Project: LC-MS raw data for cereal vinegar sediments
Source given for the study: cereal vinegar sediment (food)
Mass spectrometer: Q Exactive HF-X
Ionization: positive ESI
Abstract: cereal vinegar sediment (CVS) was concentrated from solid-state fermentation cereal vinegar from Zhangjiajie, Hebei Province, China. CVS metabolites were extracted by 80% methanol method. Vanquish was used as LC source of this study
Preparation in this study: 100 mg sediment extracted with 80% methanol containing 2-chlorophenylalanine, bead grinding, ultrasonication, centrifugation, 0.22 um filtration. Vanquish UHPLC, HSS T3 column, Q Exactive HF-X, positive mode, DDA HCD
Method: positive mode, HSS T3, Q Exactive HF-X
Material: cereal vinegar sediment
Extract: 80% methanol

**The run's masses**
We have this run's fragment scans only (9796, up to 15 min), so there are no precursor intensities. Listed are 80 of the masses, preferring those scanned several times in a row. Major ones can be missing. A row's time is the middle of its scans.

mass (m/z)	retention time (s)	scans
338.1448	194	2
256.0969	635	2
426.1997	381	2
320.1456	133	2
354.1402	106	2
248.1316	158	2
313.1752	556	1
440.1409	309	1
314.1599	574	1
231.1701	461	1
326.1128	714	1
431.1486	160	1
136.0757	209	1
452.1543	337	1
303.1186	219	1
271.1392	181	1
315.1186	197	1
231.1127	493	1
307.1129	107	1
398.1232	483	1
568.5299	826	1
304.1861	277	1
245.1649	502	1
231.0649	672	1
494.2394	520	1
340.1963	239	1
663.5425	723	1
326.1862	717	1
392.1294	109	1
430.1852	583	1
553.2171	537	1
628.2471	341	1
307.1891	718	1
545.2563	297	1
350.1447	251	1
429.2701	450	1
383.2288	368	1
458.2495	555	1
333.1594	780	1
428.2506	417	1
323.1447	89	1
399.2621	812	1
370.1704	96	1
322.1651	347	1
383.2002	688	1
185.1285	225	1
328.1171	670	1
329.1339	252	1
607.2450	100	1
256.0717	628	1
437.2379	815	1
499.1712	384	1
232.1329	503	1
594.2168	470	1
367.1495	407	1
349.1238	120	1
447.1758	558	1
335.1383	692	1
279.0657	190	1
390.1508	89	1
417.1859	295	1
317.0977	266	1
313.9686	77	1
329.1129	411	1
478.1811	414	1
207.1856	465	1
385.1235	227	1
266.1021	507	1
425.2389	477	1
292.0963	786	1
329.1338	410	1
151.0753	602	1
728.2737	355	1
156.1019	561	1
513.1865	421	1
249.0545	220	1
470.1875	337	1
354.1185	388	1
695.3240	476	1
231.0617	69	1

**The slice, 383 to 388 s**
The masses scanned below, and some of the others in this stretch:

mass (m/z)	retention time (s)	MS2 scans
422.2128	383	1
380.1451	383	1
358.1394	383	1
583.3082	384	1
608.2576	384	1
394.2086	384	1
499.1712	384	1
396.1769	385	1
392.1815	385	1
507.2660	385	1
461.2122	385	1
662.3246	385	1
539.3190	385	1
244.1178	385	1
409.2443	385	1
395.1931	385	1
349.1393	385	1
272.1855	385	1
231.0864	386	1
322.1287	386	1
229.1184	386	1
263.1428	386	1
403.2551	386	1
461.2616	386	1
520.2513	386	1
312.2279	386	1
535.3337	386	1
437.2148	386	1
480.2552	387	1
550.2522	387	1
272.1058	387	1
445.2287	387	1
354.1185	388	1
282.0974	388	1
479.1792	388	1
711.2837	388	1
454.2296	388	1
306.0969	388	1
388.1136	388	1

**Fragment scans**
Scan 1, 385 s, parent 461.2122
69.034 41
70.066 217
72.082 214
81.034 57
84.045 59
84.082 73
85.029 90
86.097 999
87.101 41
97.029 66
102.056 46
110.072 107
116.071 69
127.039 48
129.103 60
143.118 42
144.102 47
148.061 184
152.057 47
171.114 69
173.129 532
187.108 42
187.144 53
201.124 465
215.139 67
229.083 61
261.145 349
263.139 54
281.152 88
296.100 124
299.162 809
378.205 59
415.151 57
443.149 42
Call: Precursor loses C6H10O5 to 299.162. Fragments with one fitting formula: 173.129 C8H17N2O2+, 171.114 C8H15N2O2+, 148.061 C5H10NO4+, 129.103 C6H13N2O+, 116.071 C5H10NO2+, 110.072 C5H8N3+, 97.029 C5H5O2+, 86.097 C5H12N+, 85.029 C4H5O2+, 84.082 C5H10N+, 84.045 C4H6NO+, 81.034 C5H5O+, 72.082 C4H10N+, 70.066 C4H8N+. Often a marker: 86.097 (leucine or isoleucine immonium), 70.066 (proline immonium); isomers are possible. Formula candidates: C20H33N2O10+, score 0.49; C21H29N6O6+, score 0.38.

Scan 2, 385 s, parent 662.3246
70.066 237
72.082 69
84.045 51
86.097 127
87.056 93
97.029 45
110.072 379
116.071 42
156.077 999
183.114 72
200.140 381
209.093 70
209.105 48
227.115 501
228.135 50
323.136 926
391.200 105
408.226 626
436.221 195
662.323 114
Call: Fragments with one fitting formula: 156.077 C6H10N3O2+, 110.072 C5H8N3+, 87.056 C3H7N2O+, 86.097 C5H12N+, 84.045 C4H6NO+, 72.082 C4H10N+, 70.066 C4H8N+. Often a marker: 110.072 (histidine immonium), 70.066 (proline immonium); isomers are possible.

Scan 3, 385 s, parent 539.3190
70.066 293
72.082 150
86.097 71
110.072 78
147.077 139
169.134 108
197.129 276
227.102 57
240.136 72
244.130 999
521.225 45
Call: Tentatively CC(C)C(N)C(=O)N1CCCC1C(=O)NC(C(=O)N1CCCC1C(=O)NC(CCC(N)=O)C(=O)O)C(C)C or a related isomer (C25H42N6O7, [M+H]+).
Peaks:
- 70.066 C4H8N+
- 72.082 C4H10N+
- 86.097 C5H12N+
- 110.072 C5H8N3+
- 147.077 C5H11N2O3+
- 169.134 C9H17N2O+
- 197.129 C10H17N2O2+
- 240.136 C11H18N3O3+
- 244.130 C10H18N3O4+

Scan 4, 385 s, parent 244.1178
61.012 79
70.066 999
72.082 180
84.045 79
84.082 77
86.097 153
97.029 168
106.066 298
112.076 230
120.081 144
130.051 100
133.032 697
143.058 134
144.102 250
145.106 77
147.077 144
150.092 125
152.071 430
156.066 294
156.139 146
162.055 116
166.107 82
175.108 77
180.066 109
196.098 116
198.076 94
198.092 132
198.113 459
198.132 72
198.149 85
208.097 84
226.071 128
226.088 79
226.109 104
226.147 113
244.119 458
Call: C11H18NO5+; most likely C11H17NO5 as [M+H]+. No structure assigned. Likely class: Carboxylic acids and derivatives.
Peaks:
- 70.066 C4H8N+
- 72.082 C4H10N+
- 84.045 C4H6NO+
- 84.082 C5H10N+
- 86.097 C5H12N+
- 97.029 C5H5O2+
- 106.066 C7H8N+
- 112.076 C6H10NO+
- 120.081 C8H10N+
- 130.051 C5H8NO3+
- 144.102 C7H14NO2+
- 150.092 C9H12NO+ (C2H6O4 lost)
- 152.071 C8H10NO2+ (C3H8O3 lost)
- 156.066 C7H10NO3+ (C4H8O2 lost)
- 156.139 C9H18NO+ (C2O4 lost)
- 162.055 C9H8NO2+
- 180.066 C9H10NO3+
- 196.098 C10H14NO3+ (CH4O2 lost)
- 198.113 C10H16NO3+ (CH2O2 lost)
- 208.097 C11H14NO3+ (2 H2O lost)
- 226.109 C11H16NO4+ (H2O lost)
- 244.119 C11H18NO5+ (precursor)

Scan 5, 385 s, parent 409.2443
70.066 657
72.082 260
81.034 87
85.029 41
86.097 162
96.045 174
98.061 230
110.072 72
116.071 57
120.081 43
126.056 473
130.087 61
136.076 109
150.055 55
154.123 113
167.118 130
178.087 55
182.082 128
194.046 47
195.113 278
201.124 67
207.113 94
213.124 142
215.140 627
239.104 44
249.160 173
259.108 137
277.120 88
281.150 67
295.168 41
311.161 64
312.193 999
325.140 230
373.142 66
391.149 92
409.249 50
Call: C20H33N4O5+; most likely C20H32N4O5 as [M+H]+. No structure assigned. Likely class: Polypeptides.
Peaks:
- 70.066 C4H8N+
- 72.082 C4H10N+
- 81.034 C5H5O+
- 85.029 C4H5O2+
- 86.097 C5H12N+
- 96.045 C5H6NO+
- 98.061 C5H8NO+
- 110.072 C5H8N3+
- 116.071 C5H10NO2+
- 120.081 C8H10N+
- 126.056 C6H8NO2+
- 130.087 C6H12NO2+
- 136.076 C8H10NO+
- 150.055 C8H8NO2+
- 154.123 C9H16NO+
- 167.118 C9H15N2O+
- 178.087 C10H12NO2+
- 182.082 C9H12NO3+
- 194.046 C9H8NO4+
- 195.113 C10H15N2O2+
- 201.124 C9H17N2O3+
- 207.113 C11H15N2O2+
- 213.124 C10H17N2O3+
- 215.140 C10H19N2O3+
- 239.104 C11H15N2O4+
- 249.160 C14H21N2O2+
- 277.120 C14H17N2O4+
- 295.168 C15H23N2O4+
- 311.161 C15H23N2O5+ (C5H10N2 lost)
- 312.193 C15H26N3O4+ (C5H7NO lost)
- 409.249 C20H33N4O5+ (precursor)

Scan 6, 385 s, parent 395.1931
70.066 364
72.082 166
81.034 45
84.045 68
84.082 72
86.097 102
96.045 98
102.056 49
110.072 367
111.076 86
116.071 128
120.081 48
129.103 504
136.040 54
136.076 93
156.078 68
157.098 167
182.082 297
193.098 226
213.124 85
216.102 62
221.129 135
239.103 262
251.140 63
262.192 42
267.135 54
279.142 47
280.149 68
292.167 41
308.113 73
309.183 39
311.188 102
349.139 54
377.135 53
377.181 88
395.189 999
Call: Fragments with one fitting formula: 157.098 C7H13N2O2+, 156.078 C6H10N3O2+, 136.076 C8H10NO+, 129.103 C6H13N2O+, 120.081 C8H10N+, 116.071 C5H10NO2+, 110.072 C5H8N3+, 102.056 C4H8NO2+, 96.045 C5H6NO+, 86.097 C5H12N+, 84.082 C5H10N+, 84.045 C4H6NO+, 81.034 C5H5O+, 72.082 C4H10N+, 70.066 C4H8N+. Often a marker: 136.076 (tyrosine immonium), 110.072 (histidine immonium), 86.097 (leucine or isoleucine immonium); isomers are possible. Formula candidates: C18H27N4O6+, score 0.42.

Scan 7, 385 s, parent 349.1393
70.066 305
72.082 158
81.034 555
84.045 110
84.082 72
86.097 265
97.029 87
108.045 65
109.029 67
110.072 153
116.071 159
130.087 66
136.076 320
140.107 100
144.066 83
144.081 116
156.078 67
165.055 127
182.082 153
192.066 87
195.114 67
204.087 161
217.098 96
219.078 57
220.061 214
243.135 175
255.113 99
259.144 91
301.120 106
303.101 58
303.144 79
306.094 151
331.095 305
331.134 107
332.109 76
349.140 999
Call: C17H21N2O6+; most likely C17H20N2O6 as [M+H]+. No structure assigned. A better scan would help confirm this.
Peaks:
- 70.066 C4H8N+
- 72.082 C4H10N+
- 81.034 C5H5O+
- 84.045 C4H6NO+
- 84.082 C5H10N+
- 86.097 C5H12N+
- 97.029 C5H5O2+
- 108.045 C6H6NO+
- 109.029 C6H5O2+
- 116.071 C5H10NO2+
- 130.087 C6H12NO2+
- 136.076 C8H10NO+
- 140.107 C8H14NO+
- 144.066 C6H10NO3+
- 144.081 C10H10N+
- 165.055 C9H9O3+
- 182.082 C9H12NO3+
- 192.066 C10H10NO3+
- 195.114 C10H15N2O2+
- 204.087 C8H14NO5+
- 217.098 C12H13N2O2+
- 219.078 C11H11N2O3+
- 220.061 C11H10NO4+
- 259.144 C15H19N2O2+ (C2H2O4 lost)
- 301.120 C16H17N2O4+ (CH4O2 lost)
- 349.140 C17H21N2O6+ (precursor)

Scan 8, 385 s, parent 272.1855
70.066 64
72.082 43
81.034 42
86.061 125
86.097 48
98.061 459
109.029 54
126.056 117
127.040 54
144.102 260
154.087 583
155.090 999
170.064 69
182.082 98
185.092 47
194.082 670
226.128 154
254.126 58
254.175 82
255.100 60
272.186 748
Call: Fragments with one fitting formula: 154.087 C8H12NO2+, 144.102 C7H14NO2+, 127.040 C6H7O3+, 126.056 C6H8NO2+, 98.061 C5H8NO+, 86.061 C4H8NO+, 70.066 C4H8N+.

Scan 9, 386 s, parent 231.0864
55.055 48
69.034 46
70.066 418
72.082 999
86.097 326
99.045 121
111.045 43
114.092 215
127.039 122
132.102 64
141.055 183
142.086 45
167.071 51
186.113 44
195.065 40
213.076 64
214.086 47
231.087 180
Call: Precursor loses C5H8O4 to 99.045. Fragments with one fitting formula: 141.055 C7H9O3+, 127.039 C6H7O3+, 99.045 C5H7O2+, 72.082 C4H10N+, 70.066 C4H8N+. Often a marker: 70.066 (proline immonium); isomers are possible.

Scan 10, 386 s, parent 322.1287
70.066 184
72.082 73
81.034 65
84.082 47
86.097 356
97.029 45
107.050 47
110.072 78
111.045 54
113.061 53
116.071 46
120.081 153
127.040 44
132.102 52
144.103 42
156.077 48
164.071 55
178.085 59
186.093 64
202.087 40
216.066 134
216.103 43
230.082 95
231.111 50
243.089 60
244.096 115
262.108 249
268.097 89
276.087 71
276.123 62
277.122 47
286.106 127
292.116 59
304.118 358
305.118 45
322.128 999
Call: Precursor loses C2H6O to 276.087, C2H4O2 to 262.108. Fragments with one fitting formula: 156.077 C6H10N3O2+, 144.103 C7H14NO2+, 132.102 C6H14NO2+, 127.040 C6H7O3+, 120.081 C8H10N+, 116.071 C5H10NO2+, 113.061 C6H9O2+, 111.045 C6H7O2+, 110.072 C5H8N3+, 107.050 C7H7O+, 97.029 C5H5O2+, 86.097 C5H12N+, 84.082 C5H10N+, 81.034 C5H5O+, 72.082 C4H10N+, 70.066 C4H8N+. Often a marker: 120.081 (phenylalanine immonium), 110.072 (histidine immonium), 86.097 (leucine or isoleucine immonium); isomers are possible.

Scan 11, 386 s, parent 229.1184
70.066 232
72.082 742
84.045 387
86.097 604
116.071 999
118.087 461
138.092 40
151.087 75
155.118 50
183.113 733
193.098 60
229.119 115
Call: The ion is C10H17N2O4+. Likely class: Carboxylic acids and derivatives.
Peaks:
- 70.066 C4H8N+
- 72.082 C4H10N+
- 84.045 C4H6NO+
- 86.097 C5H12N+
- 116.071 C5H10NO2+
- 118.087 C5H12NO2+
- 138.092 C8H12NO+ (C2H5NO3 lost)
- 151.087 C8H11N2O+ (C2H6O3 lost)
- 155.118 C8H15N2O+ (C2H2O3 lost)
- 183.113 C9H15N2O2+ (CH2O2 lost)
- 193.098 C10H13N2O2+ (2 H2O lost)
- 229.119 C10H17N2O4+ (precursor)

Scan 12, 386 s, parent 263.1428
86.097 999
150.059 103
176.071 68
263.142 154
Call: The ion is C11H23N2O3S+. Likely class: Carboxylic acids and derivatives.
Peaks:
- 86.097 C5H12N+
- 150.059 C5H12NO2S+
- 263.142 C11H23N2O3S+ (precursor)

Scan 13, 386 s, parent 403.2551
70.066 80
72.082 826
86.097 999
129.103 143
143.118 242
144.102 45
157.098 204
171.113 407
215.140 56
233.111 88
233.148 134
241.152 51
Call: C18H35N4O6+; most likely C18H34N4O6 as [M+H]+. No structure assigned.
Peaks:
- 70.066 C4H8N+
- 72.082 C4H10N+
- 86.097 C5H12N+
- 129.103 C6H13N2O+
- 143.118 C7H15N2O+
- 144.102 C7H14NO2+
- 157.098 C7H13N2O2+
- 171.113 C8H15N2O2+
- 215.140 C10H19N2O3+
- 241.152 C7H21N4O5+

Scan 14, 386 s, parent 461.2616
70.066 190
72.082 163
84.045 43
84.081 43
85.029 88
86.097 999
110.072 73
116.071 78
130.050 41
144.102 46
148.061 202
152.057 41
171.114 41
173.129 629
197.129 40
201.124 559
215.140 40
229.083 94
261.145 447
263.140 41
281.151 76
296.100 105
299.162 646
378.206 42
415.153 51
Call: C20H37N4O8+; most likely C20H36N4O8 as [M+H]+. No structure assigned.
Peaks:
- 70.066 C4H8N+
- 72.082 C4H10N+
- 84.045 C4H6NO+
- 84.081 C5H10N+
- 85.029 C4H5O2+
- 86.097 C5H12N+
- 110.072 C5H8N3+
- 116.071 C5H10NO2+
- 130.050 C5H8NO3+
- 144.102 C7H14NO2+
- 148.061 C5H10NO4+
- 171.114 C8H15N2O2+
- 173.129 C8H17N2O2+
- 197.129 C10H17N2O2+
- 201.124 C9H17N2O3+
- 215.140 C10H19N2O3+
- 229.083 C9H13N2O5+
- 261.145 C11H21N2O5+
- 281.151 C14H21N2O4+
- 299.162 C14H23N2O5+
- 378.206 C19H28N3O5+

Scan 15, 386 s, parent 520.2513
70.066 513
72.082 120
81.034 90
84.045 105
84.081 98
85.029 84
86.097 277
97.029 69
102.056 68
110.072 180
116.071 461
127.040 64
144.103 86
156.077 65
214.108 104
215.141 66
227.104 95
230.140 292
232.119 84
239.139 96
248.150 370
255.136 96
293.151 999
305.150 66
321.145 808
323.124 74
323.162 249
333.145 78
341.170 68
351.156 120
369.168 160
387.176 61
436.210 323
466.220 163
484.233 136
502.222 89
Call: Precursor loses 2 H2O to 484.233. Fragments with one fitting formula: 156.077 C6H10N3O2+, 144.103 C7H14NO2+, 127.040 C6H7O3+, 116.071 C5H10NO2+, 110.072 C5H8N3+, 102.056 C4H8NO2+, 97.029 C5H5O2+, 86.097 C5H12N+, 85.029 C4H5O2+, 84.081 C5H10N+, 84.045 C4H6NO+, 81.034 C5H5O+, 72.082 C4H10N+, 70.066 C4H8N+. Often a marker: 110.072 (histidine immonium), 86.097 (leucine or isoleucine immonium), 70.066 (proline immonium); isomers are possible.

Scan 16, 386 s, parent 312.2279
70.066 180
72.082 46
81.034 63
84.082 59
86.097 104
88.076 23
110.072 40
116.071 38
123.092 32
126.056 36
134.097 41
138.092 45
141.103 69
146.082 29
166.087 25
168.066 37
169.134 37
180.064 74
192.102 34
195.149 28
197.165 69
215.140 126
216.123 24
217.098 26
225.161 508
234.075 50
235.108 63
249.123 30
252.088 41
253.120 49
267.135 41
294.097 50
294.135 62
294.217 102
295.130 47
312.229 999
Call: Best ion formula, uncertain: C16H30N3O3+.
Peaks:
- 70.066 C4H8N+
- 72.082 C4H10N+
- 81.034 C5H5O+
- 84.082 C5H10N+
- 86.097 C5H12N+
- 88.076 C4H10NO+
- 110.072 C5H8N3+
- 116.071 C5H10NO2+
- 123.092 C7H11N2+
- 126.056 C6H8NO2+
- 134.097 C9H12N+
- 138.092 C8H12NO+
- 141.103 C7H13N2O+
- 146.082 C6H12NO3+
- 166.087 C9H12NO2+
- 168.066 C8H10NO3+
- 169.134 C9H17N2O+
- 195.149 C11H19N2O+
- 197.165 C11H21N2O+
- 215.140 C10H19N2O3+ (C6H11N lost)
- 225.161 C12H21N2O2+ (C4H9NO lost)
- 312.229 C16H30N3O3+ (precursor)

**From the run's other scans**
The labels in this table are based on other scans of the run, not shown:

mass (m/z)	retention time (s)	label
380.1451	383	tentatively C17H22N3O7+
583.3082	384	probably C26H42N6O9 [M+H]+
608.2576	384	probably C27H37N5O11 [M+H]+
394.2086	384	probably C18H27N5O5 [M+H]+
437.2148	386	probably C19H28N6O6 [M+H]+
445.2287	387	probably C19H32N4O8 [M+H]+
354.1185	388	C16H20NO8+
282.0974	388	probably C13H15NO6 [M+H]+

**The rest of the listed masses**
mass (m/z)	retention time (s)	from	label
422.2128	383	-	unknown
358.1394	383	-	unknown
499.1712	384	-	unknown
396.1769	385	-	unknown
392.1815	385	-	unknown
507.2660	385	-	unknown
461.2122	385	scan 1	unknown
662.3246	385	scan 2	unknown
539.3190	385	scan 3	tentatively CC(C)C(N)C(=O)N1CCCC1C(=O)NC(C(=O)N1CCCC1C(=O)NC(CCC(N)=O)C(=O)O)C(C)C or an isomer, C25H42N6O7 [M+H]+
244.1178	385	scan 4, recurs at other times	probably C11H17NO5 [M+H]+ (perhaps background, or a peak's tail)
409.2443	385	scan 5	probably C20H32N4O5 [M+H]+
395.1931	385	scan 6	unknown
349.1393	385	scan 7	probably C17H20N2O6 [M+H]+
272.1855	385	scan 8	unknown
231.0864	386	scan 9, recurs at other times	unknown (perhaps background, or a peak's tail)
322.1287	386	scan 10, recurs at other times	unknown (perhaps background, or a peak's tail)
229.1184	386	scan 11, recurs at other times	C10H17N2O4+ (perhaps background, or a peak's tail)
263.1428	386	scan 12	C11H23N2O3S+
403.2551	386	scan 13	probably C18H34N4O6 [M+H]+
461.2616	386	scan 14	probably C20H36N4O8 [M+H]+
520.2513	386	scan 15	unknown
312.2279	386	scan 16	tentatively C16H30N3O3+
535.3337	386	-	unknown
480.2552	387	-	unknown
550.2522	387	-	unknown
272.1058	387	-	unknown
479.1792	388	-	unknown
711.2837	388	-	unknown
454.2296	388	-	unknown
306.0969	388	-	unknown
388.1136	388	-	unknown